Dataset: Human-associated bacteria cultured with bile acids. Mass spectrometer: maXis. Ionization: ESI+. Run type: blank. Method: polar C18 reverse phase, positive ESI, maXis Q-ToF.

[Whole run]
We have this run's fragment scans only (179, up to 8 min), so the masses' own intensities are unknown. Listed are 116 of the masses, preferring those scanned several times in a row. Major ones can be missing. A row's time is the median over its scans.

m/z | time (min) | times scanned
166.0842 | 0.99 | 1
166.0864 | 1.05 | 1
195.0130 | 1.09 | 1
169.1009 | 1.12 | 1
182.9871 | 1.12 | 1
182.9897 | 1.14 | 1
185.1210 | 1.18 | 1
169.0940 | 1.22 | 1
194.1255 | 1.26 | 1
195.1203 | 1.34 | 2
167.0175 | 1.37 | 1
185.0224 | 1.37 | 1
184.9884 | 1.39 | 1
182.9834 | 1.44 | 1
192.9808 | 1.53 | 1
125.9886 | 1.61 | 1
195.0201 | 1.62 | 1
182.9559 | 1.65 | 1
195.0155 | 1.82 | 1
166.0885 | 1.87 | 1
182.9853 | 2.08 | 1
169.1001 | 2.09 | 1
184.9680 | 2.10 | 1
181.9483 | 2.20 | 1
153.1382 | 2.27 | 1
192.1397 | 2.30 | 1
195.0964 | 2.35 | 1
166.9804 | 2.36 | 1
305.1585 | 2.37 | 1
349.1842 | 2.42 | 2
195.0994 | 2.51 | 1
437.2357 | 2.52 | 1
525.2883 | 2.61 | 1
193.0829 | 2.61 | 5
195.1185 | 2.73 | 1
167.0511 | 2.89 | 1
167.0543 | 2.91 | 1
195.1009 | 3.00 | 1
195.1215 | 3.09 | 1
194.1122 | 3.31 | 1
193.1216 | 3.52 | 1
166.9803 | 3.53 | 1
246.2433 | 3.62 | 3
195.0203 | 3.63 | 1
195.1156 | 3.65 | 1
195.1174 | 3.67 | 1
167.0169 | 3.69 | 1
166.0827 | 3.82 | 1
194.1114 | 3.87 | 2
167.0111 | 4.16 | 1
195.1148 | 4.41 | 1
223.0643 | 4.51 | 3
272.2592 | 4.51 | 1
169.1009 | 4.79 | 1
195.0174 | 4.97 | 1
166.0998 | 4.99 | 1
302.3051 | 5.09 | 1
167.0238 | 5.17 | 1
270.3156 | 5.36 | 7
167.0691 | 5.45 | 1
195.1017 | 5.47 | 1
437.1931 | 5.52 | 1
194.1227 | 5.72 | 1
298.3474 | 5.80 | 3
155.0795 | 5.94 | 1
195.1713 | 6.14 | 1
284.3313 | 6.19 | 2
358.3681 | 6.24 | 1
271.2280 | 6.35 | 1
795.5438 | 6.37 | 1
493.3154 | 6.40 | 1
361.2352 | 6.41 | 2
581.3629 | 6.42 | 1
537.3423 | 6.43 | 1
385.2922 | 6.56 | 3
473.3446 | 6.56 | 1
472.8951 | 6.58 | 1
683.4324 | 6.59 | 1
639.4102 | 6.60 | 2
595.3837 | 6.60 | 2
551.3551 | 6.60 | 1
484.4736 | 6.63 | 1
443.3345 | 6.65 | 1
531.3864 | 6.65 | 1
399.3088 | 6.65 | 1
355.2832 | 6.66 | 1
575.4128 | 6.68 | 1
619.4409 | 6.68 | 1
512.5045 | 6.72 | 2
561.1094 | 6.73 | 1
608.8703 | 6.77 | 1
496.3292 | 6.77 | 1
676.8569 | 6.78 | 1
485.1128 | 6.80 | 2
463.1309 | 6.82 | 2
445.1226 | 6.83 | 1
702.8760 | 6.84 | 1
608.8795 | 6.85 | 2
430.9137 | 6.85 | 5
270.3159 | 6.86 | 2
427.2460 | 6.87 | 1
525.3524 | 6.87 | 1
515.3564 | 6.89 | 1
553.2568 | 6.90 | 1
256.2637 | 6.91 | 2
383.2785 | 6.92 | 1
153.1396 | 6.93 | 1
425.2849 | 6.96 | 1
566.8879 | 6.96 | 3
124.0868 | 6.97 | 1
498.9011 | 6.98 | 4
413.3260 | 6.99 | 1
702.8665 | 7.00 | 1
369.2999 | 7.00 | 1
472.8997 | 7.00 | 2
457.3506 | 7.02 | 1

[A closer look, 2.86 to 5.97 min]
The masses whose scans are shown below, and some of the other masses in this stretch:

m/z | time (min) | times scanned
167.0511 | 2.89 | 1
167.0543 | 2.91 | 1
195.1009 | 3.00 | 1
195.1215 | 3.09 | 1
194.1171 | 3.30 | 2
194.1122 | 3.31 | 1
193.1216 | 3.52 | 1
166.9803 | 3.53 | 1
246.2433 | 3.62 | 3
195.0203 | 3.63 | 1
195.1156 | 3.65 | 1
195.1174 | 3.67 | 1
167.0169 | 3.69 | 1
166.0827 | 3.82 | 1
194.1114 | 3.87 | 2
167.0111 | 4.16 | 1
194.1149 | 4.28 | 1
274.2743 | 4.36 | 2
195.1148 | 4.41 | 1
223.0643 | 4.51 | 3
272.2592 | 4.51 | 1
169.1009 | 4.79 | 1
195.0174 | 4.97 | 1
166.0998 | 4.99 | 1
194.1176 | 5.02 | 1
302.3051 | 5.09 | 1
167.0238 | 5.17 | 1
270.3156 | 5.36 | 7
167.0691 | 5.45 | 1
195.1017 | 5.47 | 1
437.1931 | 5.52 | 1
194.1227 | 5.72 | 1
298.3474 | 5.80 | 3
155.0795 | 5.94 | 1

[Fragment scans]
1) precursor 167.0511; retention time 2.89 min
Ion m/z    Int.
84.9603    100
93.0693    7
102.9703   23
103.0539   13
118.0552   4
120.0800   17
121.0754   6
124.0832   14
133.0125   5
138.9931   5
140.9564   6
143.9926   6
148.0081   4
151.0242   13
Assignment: Fragments with one fitting formula: 121.0754 C7H9N2+, 103.0539 C8H7+, 93.0693 C7H9+. No formula scored well. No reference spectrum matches.

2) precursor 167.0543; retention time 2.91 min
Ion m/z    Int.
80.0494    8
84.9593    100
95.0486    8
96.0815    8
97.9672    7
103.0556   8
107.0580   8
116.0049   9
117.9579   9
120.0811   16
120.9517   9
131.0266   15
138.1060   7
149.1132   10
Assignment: Fragments with one fitting formula: 96.0815 C6H10N+. No formula scored well. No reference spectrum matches.

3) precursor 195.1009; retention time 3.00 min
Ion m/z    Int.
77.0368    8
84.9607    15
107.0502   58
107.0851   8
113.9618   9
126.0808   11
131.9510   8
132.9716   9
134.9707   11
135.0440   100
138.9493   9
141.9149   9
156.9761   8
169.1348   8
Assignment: Tentative composition C11H15O3+. Confidence 0.70.
Fragment ions: 107.0851 = C8H11+ (C3H4O3 lost); 135.0440 = C8H7O2+ (C3H8O lost)

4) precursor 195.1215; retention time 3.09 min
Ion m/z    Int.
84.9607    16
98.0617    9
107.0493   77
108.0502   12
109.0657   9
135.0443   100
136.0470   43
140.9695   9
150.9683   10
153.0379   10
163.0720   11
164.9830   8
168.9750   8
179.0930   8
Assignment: The ion is C11H16NO2+. The selected precursor is its M+1 isotope peak. Confidence 0.95.

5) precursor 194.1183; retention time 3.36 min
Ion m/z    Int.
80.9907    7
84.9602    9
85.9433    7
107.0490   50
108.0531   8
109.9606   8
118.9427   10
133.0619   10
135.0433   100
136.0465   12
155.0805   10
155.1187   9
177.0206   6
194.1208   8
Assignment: Tentative composition C11H16NO2+. This scan alone may not settle the call. Confidence 0.90.
Fragment ions: 107.0490 = C7H7O+ (C4H9NO lost); 135.0433 = C8H7O2+ (C3H9N lost)

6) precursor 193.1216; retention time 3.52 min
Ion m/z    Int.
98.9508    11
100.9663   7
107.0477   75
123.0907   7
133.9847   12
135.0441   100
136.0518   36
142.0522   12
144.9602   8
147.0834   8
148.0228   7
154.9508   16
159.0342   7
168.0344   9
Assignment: Tentative composition C12H17O2+. Confidence 0.57.
Fragment ions: 135.0441 = C8H7O2+ (C4H10 lost); 136.0518 = C8H8O2+•

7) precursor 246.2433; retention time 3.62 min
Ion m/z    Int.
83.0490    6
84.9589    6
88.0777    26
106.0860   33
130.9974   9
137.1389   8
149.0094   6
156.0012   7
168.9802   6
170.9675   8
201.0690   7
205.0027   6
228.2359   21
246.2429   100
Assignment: The ion is C14H32NO2+.

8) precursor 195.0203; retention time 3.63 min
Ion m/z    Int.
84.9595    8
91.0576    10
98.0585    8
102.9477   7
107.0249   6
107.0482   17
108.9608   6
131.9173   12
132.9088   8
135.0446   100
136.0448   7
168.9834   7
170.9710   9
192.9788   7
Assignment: Candidate ion formulas, none certain: C10H8ClO2+, score 0.10. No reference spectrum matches.

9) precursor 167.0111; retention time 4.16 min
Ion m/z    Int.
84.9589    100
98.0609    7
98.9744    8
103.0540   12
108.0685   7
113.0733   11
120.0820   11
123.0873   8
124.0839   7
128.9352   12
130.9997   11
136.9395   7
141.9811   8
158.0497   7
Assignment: No formula scored well. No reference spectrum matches.

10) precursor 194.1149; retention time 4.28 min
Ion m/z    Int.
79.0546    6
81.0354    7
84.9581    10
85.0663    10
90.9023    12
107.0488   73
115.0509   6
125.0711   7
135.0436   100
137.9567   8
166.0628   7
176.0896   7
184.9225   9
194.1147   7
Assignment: Fragments with one fitting formula: 125.0711 C6H9N2O+. No formula scored well. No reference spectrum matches.

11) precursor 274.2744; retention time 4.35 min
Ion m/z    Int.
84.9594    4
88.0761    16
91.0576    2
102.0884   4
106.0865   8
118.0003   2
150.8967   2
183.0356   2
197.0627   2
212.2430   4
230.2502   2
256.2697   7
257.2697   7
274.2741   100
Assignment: [M+H]+ of C16H35NO2; a weak lead is Lauryldiethanolamine, CCCCCCCCCCCCN(CCO)CCO or something close to it.

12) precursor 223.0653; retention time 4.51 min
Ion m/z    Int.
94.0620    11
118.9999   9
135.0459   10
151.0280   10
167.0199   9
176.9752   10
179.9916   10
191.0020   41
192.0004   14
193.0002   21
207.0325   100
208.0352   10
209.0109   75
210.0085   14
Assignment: Tentative composition C9H19S3+. This scan alone may not settle the call. Some main peaks are unassigned, so the spectrum may be mixed.

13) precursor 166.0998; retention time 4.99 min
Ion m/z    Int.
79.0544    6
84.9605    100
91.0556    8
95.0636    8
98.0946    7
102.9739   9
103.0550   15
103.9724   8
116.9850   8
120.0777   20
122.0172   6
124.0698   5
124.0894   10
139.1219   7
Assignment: No formula scored well. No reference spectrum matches.

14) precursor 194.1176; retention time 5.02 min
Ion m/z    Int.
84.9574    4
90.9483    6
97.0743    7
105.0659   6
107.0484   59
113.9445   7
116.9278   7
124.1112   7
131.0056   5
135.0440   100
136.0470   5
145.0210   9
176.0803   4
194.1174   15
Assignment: The ion is C11H16NO2+. This scan alone may not settle the call. Confidence 0.98.
Fragment ions: 107.0484 = C7H7O+ (C4H9NO lost); 124.1112 = C8H14N+ (C3H2O2 lost); 135.0440 = C8H7O2+ (C3H9N lost); 194.1174 = precursor
Structure candidates for C11H16NO2 [M]+, most likely first: 0.24 (4-carboxyphenyl)methyl-trimethylazanium, C[N+](C)(C)Cc1ccc(C(=O)O)cc1; 0.76 other

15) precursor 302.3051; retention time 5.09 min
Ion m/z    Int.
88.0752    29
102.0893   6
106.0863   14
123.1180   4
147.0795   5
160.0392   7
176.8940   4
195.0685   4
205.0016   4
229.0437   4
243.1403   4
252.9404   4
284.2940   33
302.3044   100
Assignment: The ion is C18H40NO2+. Confidence 0.99.
Fragment ions: 88.0752 = C4H10NO+; 106.0863 = C4H12NO2+; 284.2940 = C18H38NO+ (H2O lost); 302.3044 = precursor

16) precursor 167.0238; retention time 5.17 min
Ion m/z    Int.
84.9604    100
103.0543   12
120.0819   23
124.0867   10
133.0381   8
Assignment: Fragments with one fitting formula: 103.0543 C8H7+. No formula scored well. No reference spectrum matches.

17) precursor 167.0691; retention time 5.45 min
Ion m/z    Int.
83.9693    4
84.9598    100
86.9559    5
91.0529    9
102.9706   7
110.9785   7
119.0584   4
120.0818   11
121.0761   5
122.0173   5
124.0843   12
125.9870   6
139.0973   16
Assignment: Fragments with one fitting formula: 121.0761 C7H9N2+. No formula scored well. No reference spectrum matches.

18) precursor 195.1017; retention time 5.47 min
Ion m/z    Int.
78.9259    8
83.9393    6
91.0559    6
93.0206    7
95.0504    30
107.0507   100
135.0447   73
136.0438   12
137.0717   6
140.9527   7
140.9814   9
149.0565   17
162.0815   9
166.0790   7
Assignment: The ion is C11H15O3+. This scan alone may not settle the call. Some main peaks are unassigned, so the spectrum may be mixed.

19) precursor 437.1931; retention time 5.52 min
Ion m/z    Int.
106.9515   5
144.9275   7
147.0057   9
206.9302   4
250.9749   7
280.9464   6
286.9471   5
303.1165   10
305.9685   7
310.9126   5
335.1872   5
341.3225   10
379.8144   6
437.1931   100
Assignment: Tentative composition C24H30NaO6+. This scan alone may not settle the call.

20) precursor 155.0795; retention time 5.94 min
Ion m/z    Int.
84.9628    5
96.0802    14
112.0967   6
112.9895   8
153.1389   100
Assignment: Fragments with one fitting formula: 96.0802 C6H10N+. No formula scored well. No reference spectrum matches.

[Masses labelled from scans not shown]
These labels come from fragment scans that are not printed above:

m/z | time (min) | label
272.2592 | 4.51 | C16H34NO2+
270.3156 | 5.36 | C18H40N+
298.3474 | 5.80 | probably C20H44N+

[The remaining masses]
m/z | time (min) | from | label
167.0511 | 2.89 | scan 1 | unknown
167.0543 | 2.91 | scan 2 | unknown
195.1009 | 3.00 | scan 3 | tentatively C11H15O3+
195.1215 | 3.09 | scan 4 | perhaps an isotope peak of C11H16NO2+
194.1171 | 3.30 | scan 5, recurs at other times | tentatively C11H16NO2+ (perhaps background, or a peak's tail)
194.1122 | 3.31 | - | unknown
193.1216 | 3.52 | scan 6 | tentatively C12H17O2+
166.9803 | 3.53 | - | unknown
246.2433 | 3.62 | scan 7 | probably C14H32NO2+
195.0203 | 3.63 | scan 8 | unknown
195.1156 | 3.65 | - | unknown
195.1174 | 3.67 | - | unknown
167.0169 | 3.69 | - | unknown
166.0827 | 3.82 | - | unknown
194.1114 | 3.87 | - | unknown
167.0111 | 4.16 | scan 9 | unknown
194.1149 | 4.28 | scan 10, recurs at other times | unknown (perhaps background, or a peak's tail)
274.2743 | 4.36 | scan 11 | tentatively Lauryldiethanolamine or an isomer, C16H35NO2 [M+H]+, usually a lab contaminant
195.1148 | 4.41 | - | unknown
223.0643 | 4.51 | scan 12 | tentatively C9H19S3+ (the spectrum may be mixed)
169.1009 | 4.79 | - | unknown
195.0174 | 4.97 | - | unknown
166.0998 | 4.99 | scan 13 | unknown
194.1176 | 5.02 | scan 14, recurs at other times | probably C11H16NO2+ (perhaps background, or a peak's tail)
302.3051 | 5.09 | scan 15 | C18H40NO2+
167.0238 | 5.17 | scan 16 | unknown
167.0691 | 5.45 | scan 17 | unknown
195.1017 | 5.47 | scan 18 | probably C11H15O3+ (the spectrum may be mixed)
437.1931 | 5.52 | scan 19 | tentatively C24H30NaO6+
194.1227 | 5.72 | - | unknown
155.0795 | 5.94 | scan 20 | unknown